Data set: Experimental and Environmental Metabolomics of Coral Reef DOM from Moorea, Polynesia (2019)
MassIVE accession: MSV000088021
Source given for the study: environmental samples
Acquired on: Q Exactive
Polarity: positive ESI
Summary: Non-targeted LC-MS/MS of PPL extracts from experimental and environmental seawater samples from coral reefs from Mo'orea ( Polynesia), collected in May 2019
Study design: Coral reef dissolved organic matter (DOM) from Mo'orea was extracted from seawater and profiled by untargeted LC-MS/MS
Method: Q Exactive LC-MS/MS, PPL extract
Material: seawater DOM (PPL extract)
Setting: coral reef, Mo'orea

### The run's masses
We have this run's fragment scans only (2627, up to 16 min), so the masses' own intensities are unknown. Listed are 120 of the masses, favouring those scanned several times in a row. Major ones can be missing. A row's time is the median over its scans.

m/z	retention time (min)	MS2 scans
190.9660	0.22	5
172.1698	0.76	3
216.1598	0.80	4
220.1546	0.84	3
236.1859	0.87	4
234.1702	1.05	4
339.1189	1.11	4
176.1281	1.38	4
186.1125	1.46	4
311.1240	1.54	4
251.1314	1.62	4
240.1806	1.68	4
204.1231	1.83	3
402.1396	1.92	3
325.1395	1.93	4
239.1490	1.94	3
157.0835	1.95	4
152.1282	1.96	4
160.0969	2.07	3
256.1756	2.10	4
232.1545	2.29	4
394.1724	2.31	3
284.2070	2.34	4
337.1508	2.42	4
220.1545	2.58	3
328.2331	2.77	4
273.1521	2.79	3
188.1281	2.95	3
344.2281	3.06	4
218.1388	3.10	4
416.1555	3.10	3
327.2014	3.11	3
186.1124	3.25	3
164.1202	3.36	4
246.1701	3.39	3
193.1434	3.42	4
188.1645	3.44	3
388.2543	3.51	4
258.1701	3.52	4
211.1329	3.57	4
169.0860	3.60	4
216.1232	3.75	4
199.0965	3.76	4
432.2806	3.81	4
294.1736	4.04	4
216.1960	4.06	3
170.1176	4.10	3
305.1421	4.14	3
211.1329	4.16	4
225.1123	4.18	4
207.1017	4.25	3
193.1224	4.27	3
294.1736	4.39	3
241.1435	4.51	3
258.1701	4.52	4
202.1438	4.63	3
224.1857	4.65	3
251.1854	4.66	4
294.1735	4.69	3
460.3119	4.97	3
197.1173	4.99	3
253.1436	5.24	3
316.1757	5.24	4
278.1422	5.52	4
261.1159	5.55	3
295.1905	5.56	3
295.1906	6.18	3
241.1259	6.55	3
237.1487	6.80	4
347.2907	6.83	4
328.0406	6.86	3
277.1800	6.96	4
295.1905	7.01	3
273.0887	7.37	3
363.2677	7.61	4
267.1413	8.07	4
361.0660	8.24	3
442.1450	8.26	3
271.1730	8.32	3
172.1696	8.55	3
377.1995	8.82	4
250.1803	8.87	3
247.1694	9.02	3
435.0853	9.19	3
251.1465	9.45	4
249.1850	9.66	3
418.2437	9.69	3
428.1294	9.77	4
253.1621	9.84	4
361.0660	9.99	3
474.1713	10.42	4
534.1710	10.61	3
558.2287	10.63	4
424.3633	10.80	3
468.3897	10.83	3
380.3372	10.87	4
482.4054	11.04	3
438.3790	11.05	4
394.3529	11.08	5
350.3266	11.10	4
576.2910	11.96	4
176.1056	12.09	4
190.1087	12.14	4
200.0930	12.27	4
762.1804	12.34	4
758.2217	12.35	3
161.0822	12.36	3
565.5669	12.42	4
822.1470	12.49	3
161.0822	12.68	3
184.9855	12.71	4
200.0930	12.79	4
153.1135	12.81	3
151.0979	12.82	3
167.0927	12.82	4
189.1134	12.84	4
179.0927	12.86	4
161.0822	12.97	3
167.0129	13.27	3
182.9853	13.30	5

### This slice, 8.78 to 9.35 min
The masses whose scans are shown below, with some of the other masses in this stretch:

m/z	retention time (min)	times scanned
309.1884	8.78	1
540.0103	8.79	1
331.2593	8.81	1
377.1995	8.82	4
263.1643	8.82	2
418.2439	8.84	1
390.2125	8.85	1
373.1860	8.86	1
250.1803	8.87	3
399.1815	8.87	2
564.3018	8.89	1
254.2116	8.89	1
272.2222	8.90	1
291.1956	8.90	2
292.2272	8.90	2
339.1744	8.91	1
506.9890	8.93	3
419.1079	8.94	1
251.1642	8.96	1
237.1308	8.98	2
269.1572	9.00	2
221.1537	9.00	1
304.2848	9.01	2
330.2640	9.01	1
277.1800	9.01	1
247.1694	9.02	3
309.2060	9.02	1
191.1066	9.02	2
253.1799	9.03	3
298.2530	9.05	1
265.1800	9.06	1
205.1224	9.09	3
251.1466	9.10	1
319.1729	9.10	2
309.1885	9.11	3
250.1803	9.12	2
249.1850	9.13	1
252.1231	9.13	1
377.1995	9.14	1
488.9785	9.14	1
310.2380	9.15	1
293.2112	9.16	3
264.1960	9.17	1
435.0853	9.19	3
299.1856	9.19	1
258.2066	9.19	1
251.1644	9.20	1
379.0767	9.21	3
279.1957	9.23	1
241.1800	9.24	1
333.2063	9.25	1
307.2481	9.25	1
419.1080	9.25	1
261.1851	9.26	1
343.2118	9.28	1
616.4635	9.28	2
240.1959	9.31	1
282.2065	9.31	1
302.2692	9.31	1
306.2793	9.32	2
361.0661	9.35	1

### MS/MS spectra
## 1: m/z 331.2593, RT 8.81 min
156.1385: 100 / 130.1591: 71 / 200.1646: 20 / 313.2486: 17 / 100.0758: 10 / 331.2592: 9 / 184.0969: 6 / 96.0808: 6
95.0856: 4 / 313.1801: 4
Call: Ion C17H35N2O4+, likely [M+H]+ of C17H34N2O4; structure open. Estimated probability 0.72.
Peak assignments:
  95.0856: C7H11+
  96.0808: C6H10N+
  100.0758: C5H10NO+
  130.1591: C8H20N+
  156.1385: C9H18NO+
  200.1646: C11H22NO2+
  313.2486: C17H33N2O3+ (H2O lost)
  331.2592: C17H35N2O4+ (precursor)

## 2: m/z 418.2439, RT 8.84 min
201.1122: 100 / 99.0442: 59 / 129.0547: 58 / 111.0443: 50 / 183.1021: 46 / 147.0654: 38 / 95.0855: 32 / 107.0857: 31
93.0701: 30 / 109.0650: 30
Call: The ion is C20H36NO8+. This scan alone may not settle the call. Estimated probability 0.93.
Peak assignments:
  93.0701: C7H9+
  95.0855: C7H11+
  99.0442: C5H7O2+
  107.0857: C8H11+
  109.0650: C7H9O+
  111.0443: C6H7O2+
  129.0547: C6H9O3+
  147.0654: C6H11O4+
  183.1021: C10H15O3+
  201.1122: C10H17O4+

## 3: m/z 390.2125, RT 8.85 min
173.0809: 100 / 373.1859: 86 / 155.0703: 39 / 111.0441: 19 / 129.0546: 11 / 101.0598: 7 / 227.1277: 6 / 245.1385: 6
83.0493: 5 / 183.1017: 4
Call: Ion C18H32NO8+, likely [M+NH4]+ of C18H28O8; structure open. Estimated probability 1.00. Class: Carboxylic acids and derivatives.
Candidates for C18H28O8 [M+NH4]+, with the chance of each:
  O=C1CCCCC(=O)OCCOC(=O)CCCCC(=O)OCCCCO1 (in silico) 11%
  not listed 89%
Peak assignments:
  83.0493: C5H7O+
  101.0598: C5H9O2+
  111.0441: C6H7O2+
  129.0546: C6H9O3+
  155.0703: C8H11O3+
  173.0809: C8H13O4+
  183.1017: C10H15O3+
  227.1277: C12H19O4+
  245.1385: C12H21O5+
  373.1859: C18H29O8+ (NH3 lost)

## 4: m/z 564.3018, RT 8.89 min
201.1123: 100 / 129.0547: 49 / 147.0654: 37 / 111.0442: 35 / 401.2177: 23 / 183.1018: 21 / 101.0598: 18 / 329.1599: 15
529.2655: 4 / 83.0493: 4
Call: Ion C26H46NO12+, likely [M+NH4]+ of C26H42O12; structure open. Estimated probability 0.98. Class: Carboxylic acids and derivatives.
Candidates for C26H42O12 [M+NH4]+, with the chance of each:
  O=C(O)CCCCC(=O)OCCCCOC(=O)CCCCC(=O)OCCCCOC(=O)CCCCC(=O)O (in silico) 18%
  not listed 82%
Peak assignments:
  101.0598: C5H9O2+
  111.0442: C6H7O2+
  129.0547: C6H9O3+
  147.0654: C6H11O4+
  183.1018: C10H15O3+
  201.1123: C10H17O4+
  329.1599: C16H25O7+
  401.2177: C20H33O8+
  529.2655: C26H41O11+ (H2O + NH3 lost)

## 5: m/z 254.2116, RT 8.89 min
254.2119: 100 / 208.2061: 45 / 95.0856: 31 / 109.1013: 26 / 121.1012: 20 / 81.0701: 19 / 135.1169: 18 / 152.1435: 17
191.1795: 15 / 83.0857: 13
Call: The ion is C15H28NO2+. Estimated probability 0.99.
Peak assignments:
  81.0701: C6H9+
  83.0857: C6H11+
  95.0856: C7H11+
  109.1013: C8H13+
  135.1169: C10H15+
  152.1435: C10H18N+
  191.1795: C14H23+ (CH5NO2 lost)
  208.2061: C14H26N+ (CH2O2 lost)
  254.2119: C15H28NO2+ (precursor)

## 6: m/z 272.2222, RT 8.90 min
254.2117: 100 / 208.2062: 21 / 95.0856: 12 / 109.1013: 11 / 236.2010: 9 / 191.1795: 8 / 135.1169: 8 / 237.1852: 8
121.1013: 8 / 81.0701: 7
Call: Ion C15H30NO3+, likely [M+H]+ of C15H29NO3; structure open. Estimated probability 0.98.
Candidates for C15H29NO3 [M+H]+, with the chance of each:
  15-amino-15-oxopentadecanoic acid, NC(=O)CCCCCCCCCCCCCC(=O)O (in silico) 16%
  not listed 84%
Peak assignments:
  81.0701: C6H9+
  95.0856: C7H11+
  109.1013: C8H13+
  135.1169: C10H15+
  191.1795: C14H23+
  208.2062: C14H26N+ (CH2O2 + H2O lost)
  236.2010: C15H26NO+ (2 H2O lost)
  237.1852: C15H25O2+ (H2O + NH3 lost)
  254.2117: C15H28NO2+ (H2O lost)

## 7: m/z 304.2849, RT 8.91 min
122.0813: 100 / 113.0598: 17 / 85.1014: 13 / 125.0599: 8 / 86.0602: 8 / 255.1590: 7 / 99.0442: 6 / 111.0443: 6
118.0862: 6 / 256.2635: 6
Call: Formula candidates: C17H38NO3+ 0.78. Under C17H38NO3+: assigned product ions: 256.2635 C16H34NO+, 122.0813 C4H12NO3+, 118.0862 C5H12NO2+, 113.0598 C6H9O2+, 99.0442 C5H7O2+, 86.0602 C4H8NO+, 85.1014 C6H13+. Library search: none.

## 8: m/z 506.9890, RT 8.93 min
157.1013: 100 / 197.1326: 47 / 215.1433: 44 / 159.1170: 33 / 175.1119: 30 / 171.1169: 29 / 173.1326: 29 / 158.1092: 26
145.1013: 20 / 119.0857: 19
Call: Small ions: 173.1326 C13H17+, 171.1169 C13H15+, 159.1170 C12H15+, 157.1013 C12H13+, 145.1013 C11H13+, 119.0857 C9H11+. No formula scored well. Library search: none.

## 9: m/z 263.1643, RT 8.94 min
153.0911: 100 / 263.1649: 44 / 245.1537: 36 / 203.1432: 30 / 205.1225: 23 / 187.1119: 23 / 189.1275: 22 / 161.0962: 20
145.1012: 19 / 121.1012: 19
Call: The ion is C16H23O3+. Estimated probability 1.00.
Peak assignments:
  145.1012: C11H13+
  153.0911: C9H13O2+
  161.0962: C11H13O+
  187.1119: C13H15O+ (C3H8O2 lost)
  189.1275: C13H17O+ (C3H6O2 lost)
  203.1432: C14H19O+ (C2H4O2 lost)
  205.1225: C13H17O2+ (C3H6O lost)
  245.1537: C16H21O2+ (H2O lost)
  263.1649: C16H23O3+ (precursor)

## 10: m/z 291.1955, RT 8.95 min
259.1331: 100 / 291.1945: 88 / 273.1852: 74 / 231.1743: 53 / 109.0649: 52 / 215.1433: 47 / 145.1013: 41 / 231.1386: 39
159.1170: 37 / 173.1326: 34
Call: The ion is C18H27O3+. Estimated probability 0.99.
Peak assignments:
  109.0649: C7H9O+
  145.1013: C11H13+
  159.1170: C12H15+
  173.1326: C13H17+
  215.1433: C15H19O+ (C3H8O2 lost)
  231.1386: C15H19O2+ (C3H8O lost)
  231.1743: C16H23O+ (C2H4O2 lost)
  273.1852: C18H25O2+ (H2O lost)
  291.1945: C18H27O3+ (precursor)

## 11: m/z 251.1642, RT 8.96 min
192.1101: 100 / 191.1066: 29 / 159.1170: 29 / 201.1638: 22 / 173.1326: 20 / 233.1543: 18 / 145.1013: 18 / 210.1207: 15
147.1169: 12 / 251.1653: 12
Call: Ion C15H23O3+, likely [M+H]+ of C15H22O3; structure open. Estimated probability 0.86.
Peak assignments:
  145.1013: C11H13+
  147.1169: C11H15+
  159.1170: C12H15+ (C3H8O3 lost)
  173.1326: C13H17+ (C2H6O3 lost)
  191.1066: C12H15O2+ (C3H8O lost)
  233.1543: C15H21O2+ (H2O lost)
  251.1653: C15H23O3+ (precursor)

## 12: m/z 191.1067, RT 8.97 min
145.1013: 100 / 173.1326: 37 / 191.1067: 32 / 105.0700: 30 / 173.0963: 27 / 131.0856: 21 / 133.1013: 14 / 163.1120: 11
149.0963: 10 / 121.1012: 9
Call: The ion is C12H15O2+. Estimated probability 1.00.
Peak assignments:
  105.0700: C8H9+ (C4H6O2 lost)
  131.0856: C10H11+ (C2H4O2 lost)
  133.1013: C10H13+ (C2H2O2 lost)
  145.1013: C11H13+ (CH2O2 lost)
  149.0963: C10H13O+ (C2H2O lost)
  163.1120: C11H15O+ (CO lost)
  173.0963: C12H13O+ (H2O lost)
  191.1067: C12H15O2+ (precursor)

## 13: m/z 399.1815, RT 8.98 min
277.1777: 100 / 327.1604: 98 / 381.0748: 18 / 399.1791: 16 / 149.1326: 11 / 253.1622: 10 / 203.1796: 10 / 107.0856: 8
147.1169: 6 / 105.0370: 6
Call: Ion formula probably C23H27O6+. May be an in-source fragment.

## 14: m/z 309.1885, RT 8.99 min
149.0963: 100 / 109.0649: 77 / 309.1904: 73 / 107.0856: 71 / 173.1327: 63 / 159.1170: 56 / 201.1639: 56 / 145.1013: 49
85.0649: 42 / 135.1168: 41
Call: Small ions: 173.1327 C13H17+, 159.1170 C12H15+, 149.0963 C10H13O+, 145.1013 C11H13+, 135.1168 C10H15+, 109.0649 C7H9O+, 107.0856 C8H11+, 85.0649 C5H9O+. Formula candidates: C18H29O2S+ 0.42. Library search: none.

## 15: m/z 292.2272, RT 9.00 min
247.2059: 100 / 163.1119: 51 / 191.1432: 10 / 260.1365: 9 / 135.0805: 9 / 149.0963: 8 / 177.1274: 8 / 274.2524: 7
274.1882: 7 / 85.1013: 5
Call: The ion is C18H30NO2+. Estimated probability 0.99.
Peak assignments:
  85.1013: C6H13+
  135.0805: C9H11O+
  149.0963: C10H13O+
  163.1119: C11H15O+
  177.1274: C12H17O+
  191.1432: C13H19O+
  247.2059: C17H27O+ (CH3NO lost)

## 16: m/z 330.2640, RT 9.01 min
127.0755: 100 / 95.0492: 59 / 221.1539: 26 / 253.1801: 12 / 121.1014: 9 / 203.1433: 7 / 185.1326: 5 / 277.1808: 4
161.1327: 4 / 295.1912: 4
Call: Ion C18H36NO4+, likely [M+NH4]+ of C18H32O4; structure open. Estimated probability 0.90.
Peak assignments:
  95.0492: C6H7O+
  127.0755: C7H11O2+
  161.1327: C12H17+
  253.1801: C15H25O3+

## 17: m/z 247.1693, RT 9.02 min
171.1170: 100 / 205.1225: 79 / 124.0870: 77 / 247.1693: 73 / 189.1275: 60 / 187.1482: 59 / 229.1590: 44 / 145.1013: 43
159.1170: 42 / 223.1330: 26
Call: The ion is C16H23O2+. Estimated probability 0.98.
Peak assignments:
  145.1013: C11H13+
  159.1170: C12H15+ (C4H8O2 lost)
  171.1170: C13H15+ (C3H8O2 lost)
  187.1482: C14H19+ (C2H4O2 lost)
  189.1275: C13H17O+ (C3H6O lost)
  205.1225: C13H17O2+ (C3H6 lost)
  229.1590: C16H21O+ (H2O lost)
  247.1693: C16H23O2+ (precursor)

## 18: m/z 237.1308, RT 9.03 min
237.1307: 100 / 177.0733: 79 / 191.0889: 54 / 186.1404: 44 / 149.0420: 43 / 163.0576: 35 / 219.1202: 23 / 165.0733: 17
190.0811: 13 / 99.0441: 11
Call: The ion is C14H21OS+. Estimated probability 0.99.
Peak assignments:
  149.0420: C9H9S+ (C5H12O lost)
  163.0576: C10H11S+ (C4H10O lost)
  165.0733: C10H13S+ (C4H8O lost)
  177.0733: C11H13S+ (C3H8O lost)
  186.1404: C14H18+•
  190.0811: C12H14S+•
  191.0889: C12H15S+ (C2H6O lost)
  219.1202: C14H19S+ (H2O lost)
  237.1307: C14H21OS+ (precursor)

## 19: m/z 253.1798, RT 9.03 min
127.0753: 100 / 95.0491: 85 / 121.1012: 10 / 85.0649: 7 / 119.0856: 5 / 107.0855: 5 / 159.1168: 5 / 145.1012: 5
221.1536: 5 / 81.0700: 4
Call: Ion C15H25O3+, likely [M+H]+ of C15H24O3; structure open. Estimated probability 0.90.
Peak assignments:
  81.0700: C6H9+
  85.0649: C5H9O+
  95.0491: C6H7O+
  107.0855: C8H11+
  119.0856: C9H11+
  127.0753: C7H11O2+
  159.1168: C12H15+
  221.1536: C14H21O2+ (CH4O lost)

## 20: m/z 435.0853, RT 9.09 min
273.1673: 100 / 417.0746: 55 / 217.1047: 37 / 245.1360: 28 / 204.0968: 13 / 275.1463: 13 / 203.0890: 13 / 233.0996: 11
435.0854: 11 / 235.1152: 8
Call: Precursor loses H2O to 417.0746. No formula scored well. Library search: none.

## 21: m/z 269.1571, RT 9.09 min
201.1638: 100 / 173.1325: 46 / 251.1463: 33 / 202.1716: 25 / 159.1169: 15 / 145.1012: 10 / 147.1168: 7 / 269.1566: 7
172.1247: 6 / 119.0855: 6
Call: Ion formula probably C15H25O2S+. Estimated probability 0.88.
Peak assignments:
  119.0855: C9H11+
  145.1012: C11H13+
  147.1168: C11H15+
  159.1169: C12H15+
  173.1325: C13H17+
  201.1638: C15H21+
  202.1716: C15H22+•
  251.1463: C15H23OS+ (H2O lost)
  269.1566: C15H25O2S+ (precursor)

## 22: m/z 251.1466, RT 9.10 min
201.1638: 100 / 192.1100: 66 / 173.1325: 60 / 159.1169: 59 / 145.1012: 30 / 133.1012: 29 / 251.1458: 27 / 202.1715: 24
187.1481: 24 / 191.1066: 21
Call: Ion formula probably C15H23OS+. Estimated probability 0.66.
Peak assignments:
  133.1012: C10H13+
  145.1012: C11H13+
  159.1169: C12H15+ (C3H8OS lost)
  173.1325: C13H17+ (C2H6OS lost)
  187.1481: C14H19+ (CH4OS lost)
  201.1638: C15H21+ (H2OS lost)
  202.1715: C15H22+•
  251.1458: C15H23OS+ (precursor)

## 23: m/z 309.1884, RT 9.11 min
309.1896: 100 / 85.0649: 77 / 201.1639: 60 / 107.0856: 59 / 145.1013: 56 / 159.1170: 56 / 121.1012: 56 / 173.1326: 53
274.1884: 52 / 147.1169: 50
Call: Small ions: 173.1326 C13H17+, 159.1170 C12H15+, 147.1169 C11H15+, 145.1013 C11H13+, 107.0856 C8H11+, 85.0649 C5H9O+. Formula candidates: C18H29O2S+ 0.33. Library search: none.

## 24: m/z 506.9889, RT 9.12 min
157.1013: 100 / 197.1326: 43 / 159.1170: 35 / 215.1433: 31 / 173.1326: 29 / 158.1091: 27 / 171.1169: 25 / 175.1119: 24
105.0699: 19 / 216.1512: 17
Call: Small ions: 173.1326 C13H17+, 171.1169 C13H15+, 159.1170 C12H15+, 157.1013 C12H13+, 105.0699 C8H9+. No formula scored well. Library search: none.

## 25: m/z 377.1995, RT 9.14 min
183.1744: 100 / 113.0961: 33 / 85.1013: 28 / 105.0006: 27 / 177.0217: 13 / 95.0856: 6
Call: Small ions: 113.0961 C7H13O+, 95.0856 C7H11+, 85.1013 C6H13+. Formula candidates: C18H33O6S+ 0.34. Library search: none.

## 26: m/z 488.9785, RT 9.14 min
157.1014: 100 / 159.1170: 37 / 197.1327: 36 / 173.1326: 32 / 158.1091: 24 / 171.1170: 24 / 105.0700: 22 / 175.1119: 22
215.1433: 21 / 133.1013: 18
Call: Small ions: 173.1326 C13H17+, 171.1170 C13H15+, 159.1170 C12H15+, 157.1014 C12H13+, 133.1013 C10H13+, 105.0700 C8H9+. No formula scored well. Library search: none.

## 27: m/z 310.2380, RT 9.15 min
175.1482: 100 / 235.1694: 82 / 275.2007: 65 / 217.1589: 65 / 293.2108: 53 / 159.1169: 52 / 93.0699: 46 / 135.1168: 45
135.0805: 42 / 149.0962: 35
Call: The ion is C18H32NO3+. Estimated probability 0.95.
Peak assignments:
  93.0699: C7H9+
  135.0805: C9H11O+
  135.1168: C10H15+
  149.0962: C10H13O+
  159.1169: C12H15+
  175.1482: C13H19+
  217.1589: C15H21O+
  235.1694: C15H23O2+ (C3H9NO lost)
  275.2007: C18H27O2+ (H2O + NH3 lost)
  293.2108: C18H29O3+ (NH3 lost)

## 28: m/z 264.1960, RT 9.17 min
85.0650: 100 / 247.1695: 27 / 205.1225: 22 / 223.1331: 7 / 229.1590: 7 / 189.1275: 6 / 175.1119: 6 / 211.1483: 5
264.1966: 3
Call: The ion is C16H26NO2+. Estimated probability 1.00.
Peak assignments:
  85.0650: C5H9O+
  175.1119: C12H15O+ (C4H11NO lost)
  189.1275: C13H17O+ (C3H9NO lost)
  205.1225: C13H17O2+ (C3H9N lost)
  211.1483: C16H19+ (2 H2O + NH3 lost)
  229.1590: C16H21O+ (H2O + NH3 lost)
  247.1695: C16H23O2+ (NH3 lost)
  264.1966: C16H26NO2+ (precursor)

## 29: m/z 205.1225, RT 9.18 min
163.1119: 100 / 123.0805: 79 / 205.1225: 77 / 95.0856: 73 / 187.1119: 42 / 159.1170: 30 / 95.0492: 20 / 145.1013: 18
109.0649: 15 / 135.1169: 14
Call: The ion is C13H17O2+. May be an in-source fragment. Estimated probability 1.00.
Peak assignments:
  95.0492: C6H7O+
  95.0856: C7H11+
  109.0649: C7H9O+ (C6H8O lost)
  135.1169: C10H15+ (C3H2O2 lost)
  145.1013: C11H13+ (C2H4O2 lost)
  159.1170: C12H15+ (CH2O2 lost)
  163.1119: C11H15O+ (C2H2O lost)
  187.1119: C13H15O+ (H2O lost)
  205.1225: C13H17O2+ (precursor)

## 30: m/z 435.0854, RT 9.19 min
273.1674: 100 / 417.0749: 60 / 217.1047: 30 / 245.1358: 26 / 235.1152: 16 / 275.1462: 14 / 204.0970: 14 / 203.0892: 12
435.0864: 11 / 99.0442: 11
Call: Precursor loses H2O to 417.0749. Small ions: 99.0442 C5H7O2+. No formula scored well. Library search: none.

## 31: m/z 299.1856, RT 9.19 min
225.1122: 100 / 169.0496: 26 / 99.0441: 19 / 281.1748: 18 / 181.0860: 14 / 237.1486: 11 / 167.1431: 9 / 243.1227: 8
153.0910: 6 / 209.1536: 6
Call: The ion is C16H27O5+. Estimated probability 0.97.
Peak assignments:
  99.0441: C5H7O2+
  153.0910: C9H13O2+
  167.1431: C11H19O+
  169.0496: C8H9O4+
  181.0860: C10H13O3+
  209.1536: C13H21O2+ (C3H6O3 lost)
  225.1122: C12H17O4+ (C4H10O lost)
  237.1486: C14H21O3+ (C2H6O2 lost)
  243.1227: C12H19O5+ (C4H8 lost)
  281.1748: C16H25O4+ (H2O lost)

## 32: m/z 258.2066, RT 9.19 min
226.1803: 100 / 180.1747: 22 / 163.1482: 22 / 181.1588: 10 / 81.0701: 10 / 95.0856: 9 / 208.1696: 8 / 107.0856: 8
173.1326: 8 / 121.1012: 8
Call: The ion is C14H28NO3+. Estimated probability 1.00. Class: Fatty Acyls.
Peak assignments:
  81.0701: C6H9+
  95.0856: C7H11+
  107.0856: C8H11+
  163.1482: C12H19+
  173.1326: C13H17+
  180.1747: C12H22N+ (C2H6O3 lost)
  181.1588: C12H21O+ (C2H7NO2 lost)
  208.1696: C13H22NO+
  226.1803: C13H24NO2+ (CH4O lost)

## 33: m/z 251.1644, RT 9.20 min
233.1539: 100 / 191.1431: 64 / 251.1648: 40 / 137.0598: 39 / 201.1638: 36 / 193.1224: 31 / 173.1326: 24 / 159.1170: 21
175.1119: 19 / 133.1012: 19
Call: Ion C15H23O3+, likely [M+H]+ of C15H22O3; structure open. Estimated probability 0.83.
Peak assignments:
  133.1012: C10H13+
  137.0598: C8H9O2+
  159.1170: C12H15+ (C3H8O3 lost)
  173.1326: C13H17+ (C2H6O3 lost)
  175.1119: C12H15O+ (C3H8O2 lost)
  191.1431: C13H19O+ (C2H4O2 lost)
  193.1224: C12H17O2+ (C3H6O lost)
  233.1539: C15H21O2+ (H2O lost)
  251.1648: C15H23O3+ (precursor)

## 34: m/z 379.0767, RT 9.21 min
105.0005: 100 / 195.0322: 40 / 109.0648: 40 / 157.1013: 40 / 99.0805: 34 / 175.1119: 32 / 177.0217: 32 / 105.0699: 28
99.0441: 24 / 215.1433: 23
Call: Small ions: 157.1013 C12H13+, 109.0648 C7H9O+, 105.0699 C8H9+, 99.0805 C6H11O+, 99.0441 C5H7O2+. Formula candidates: C18H20O5PS+ 0.25. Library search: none.

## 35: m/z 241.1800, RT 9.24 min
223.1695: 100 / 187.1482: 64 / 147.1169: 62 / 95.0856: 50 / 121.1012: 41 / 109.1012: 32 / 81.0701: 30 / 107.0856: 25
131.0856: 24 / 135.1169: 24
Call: A weak lead: FA 14:2;O, C14H24O3, [M+H]+. Estimated probability 0.50.
Peak assignments:
  81.0701: C6H9+
  95.0856: C7H11+
  107.0856: C8H11+
  109.1012: C8H13+
  131.0856: C10H11+
  135.1169: C10H15+
  147.1169: C11H15+
  187.1482: C14H19+ (3 H2O lost)
  223.1695: C14H23O2+ (H2O lost)

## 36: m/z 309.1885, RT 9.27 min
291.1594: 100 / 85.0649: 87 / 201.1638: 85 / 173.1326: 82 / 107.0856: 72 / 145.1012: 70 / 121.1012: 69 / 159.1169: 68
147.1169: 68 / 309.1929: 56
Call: Small ions: 173.1326 C13H17+, 159.1169 C12H15+, 147.1169 C11H15+, 145.1012 C11H13+, 107.0856 C8H11+, 85.0649 C5H9O+. No formula scored well. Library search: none.

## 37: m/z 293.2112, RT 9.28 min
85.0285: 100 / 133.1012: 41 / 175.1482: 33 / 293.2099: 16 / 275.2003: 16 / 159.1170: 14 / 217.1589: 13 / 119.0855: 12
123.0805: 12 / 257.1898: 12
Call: The ion is C18H29O3+. Estimated probability 1.00.
Peak assignments:
  85.0285: C4H5O2+
  119.0855: C9H11+
  133.1012: C10H13+
  159.1170: C12H15+
  175.1482: C13H19+
  217.1589: C15H21O+ (C3H8O2 lost)
  257.1898: C18H25O+ (2 H2O lost)
  275.2003: C18H27O2+ (H2O lost)
  293.2099: C18H29O3+ (precursor)

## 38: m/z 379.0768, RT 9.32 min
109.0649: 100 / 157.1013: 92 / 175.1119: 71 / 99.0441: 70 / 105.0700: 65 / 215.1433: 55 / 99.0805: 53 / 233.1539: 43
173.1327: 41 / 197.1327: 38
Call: Formula candidates: C16H20BrN4O2+ 0.65; C19H20ClO4S+ 0.22. Top candidate: [M+H]+ of C16H19BrN4O2. Under C16H20BrN4O2+: fragment formulas: 175.1119 C12H15O+, 173.1327 C13H17+, 157.1013 C12H13+, 109.0649 C7H9O+, 105.0700 C8H9+, 99.0805 C6H11O+, 99.0441 C5H7O2+. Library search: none.

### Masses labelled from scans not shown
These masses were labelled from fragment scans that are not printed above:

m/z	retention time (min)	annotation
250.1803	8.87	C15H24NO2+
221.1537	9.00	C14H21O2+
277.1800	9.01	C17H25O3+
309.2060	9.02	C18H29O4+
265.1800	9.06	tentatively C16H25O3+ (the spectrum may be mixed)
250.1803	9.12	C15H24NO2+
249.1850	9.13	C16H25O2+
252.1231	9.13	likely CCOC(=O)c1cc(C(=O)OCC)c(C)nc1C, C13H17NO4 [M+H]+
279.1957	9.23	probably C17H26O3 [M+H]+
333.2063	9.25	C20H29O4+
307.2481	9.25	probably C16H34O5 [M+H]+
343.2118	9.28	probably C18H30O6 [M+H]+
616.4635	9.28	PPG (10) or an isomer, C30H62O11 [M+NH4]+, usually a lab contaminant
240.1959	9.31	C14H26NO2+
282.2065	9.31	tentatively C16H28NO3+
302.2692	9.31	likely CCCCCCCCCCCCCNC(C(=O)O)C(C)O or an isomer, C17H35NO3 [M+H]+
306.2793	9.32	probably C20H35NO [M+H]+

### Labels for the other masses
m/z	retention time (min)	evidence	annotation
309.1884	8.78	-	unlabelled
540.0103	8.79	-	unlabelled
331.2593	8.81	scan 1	probably C17H34N2O4 [M+H]+
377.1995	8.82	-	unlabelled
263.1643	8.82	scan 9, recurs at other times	C16H23O3+ (perhaps background, or a peak's tail)
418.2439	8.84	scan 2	probably C20H36NO8+
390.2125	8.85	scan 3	probably C18H28O8 [M+NH4]+
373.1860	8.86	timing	probably [M+H]+ of the molecule that gives 390.2125 (C18H28O8)
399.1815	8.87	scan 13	tentatively C23H27O6+
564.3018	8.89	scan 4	probably C26H42O12 [M+NH4]+
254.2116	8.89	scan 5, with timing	probably [M+H-H2O]+ of the molecule that gives 272.2222 (C15H29NO3)
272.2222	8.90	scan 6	probably C15H29NO3 [M+H]+
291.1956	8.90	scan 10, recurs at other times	C18H27O3+ (perhaps background, or a peak's tail)
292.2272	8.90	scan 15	C18H30NO2+
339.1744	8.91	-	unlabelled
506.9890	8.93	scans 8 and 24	unlabelled
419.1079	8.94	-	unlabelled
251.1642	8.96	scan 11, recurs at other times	probably C15H22O3 [M+H]+ (perhaps background, or a peak's tail)
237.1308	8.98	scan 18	C14H21OS+
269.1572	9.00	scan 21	tentatively C15H25O2S+
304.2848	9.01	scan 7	unlabelled
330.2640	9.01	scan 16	probably C18H32O4 [M+NH4]+
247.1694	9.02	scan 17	C16H23O2+
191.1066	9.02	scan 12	C12H15O2+
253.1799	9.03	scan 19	probably C15H24O3 [M+H]+
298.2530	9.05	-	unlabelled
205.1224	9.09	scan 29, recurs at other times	C13H17O2+ (perhaps background, or a peak's tail)
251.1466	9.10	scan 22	tentatively C15H23OS+
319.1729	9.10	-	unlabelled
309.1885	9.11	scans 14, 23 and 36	unlabelled
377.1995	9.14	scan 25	unlabelled
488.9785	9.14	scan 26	unlabelled
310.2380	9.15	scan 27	C18H32NO3+
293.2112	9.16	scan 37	C18H29O3+
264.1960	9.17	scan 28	C16H26NO2+
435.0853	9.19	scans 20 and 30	unlabelled
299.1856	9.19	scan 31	C16H27O5+
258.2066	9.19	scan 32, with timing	probably [M+NH4]+ of the molecule that gives 241.1800 (tentatively FA 14:2;O)
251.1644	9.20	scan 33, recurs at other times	probably C15H22O3 [M+H]+ (perhaps background, or a peak's tail)
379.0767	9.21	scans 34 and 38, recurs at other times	unlabelled (perhaps background, or a peak's tail)
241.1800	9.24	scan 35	tentatively FA 14:2;O, C14H24O3 [M+H]+
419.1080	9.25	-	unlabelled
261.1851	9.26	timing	probably [M+H-H2O]+ of the molecule that gives 279.1957 (C17H26O3)
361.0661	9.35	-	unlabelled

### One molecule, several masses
- At 8.85 min, 2 masses probably come from one molecule, C18H28O8: 390.2125 [M+NH4]+ and 373.1860 [M+H]+.
- At 8.90 min, 2 masses probably come from one molecule, C15H29NO3: 272.2222 [M+H]+ and 254.2116 [M+H-H2O]+.
- At 9.23 min, 2 masses probably come from one molecule, C17H26O3: 279.1957 [M+H]+ and 261.1851 [M+H-H2O]+.
- At 9.24 min, 2 masses probably come from one molecule, tentatively FA 14:2;O (C14H24O3): 241.1800 [M+H]+ and 258.2066 [M+NH4]+.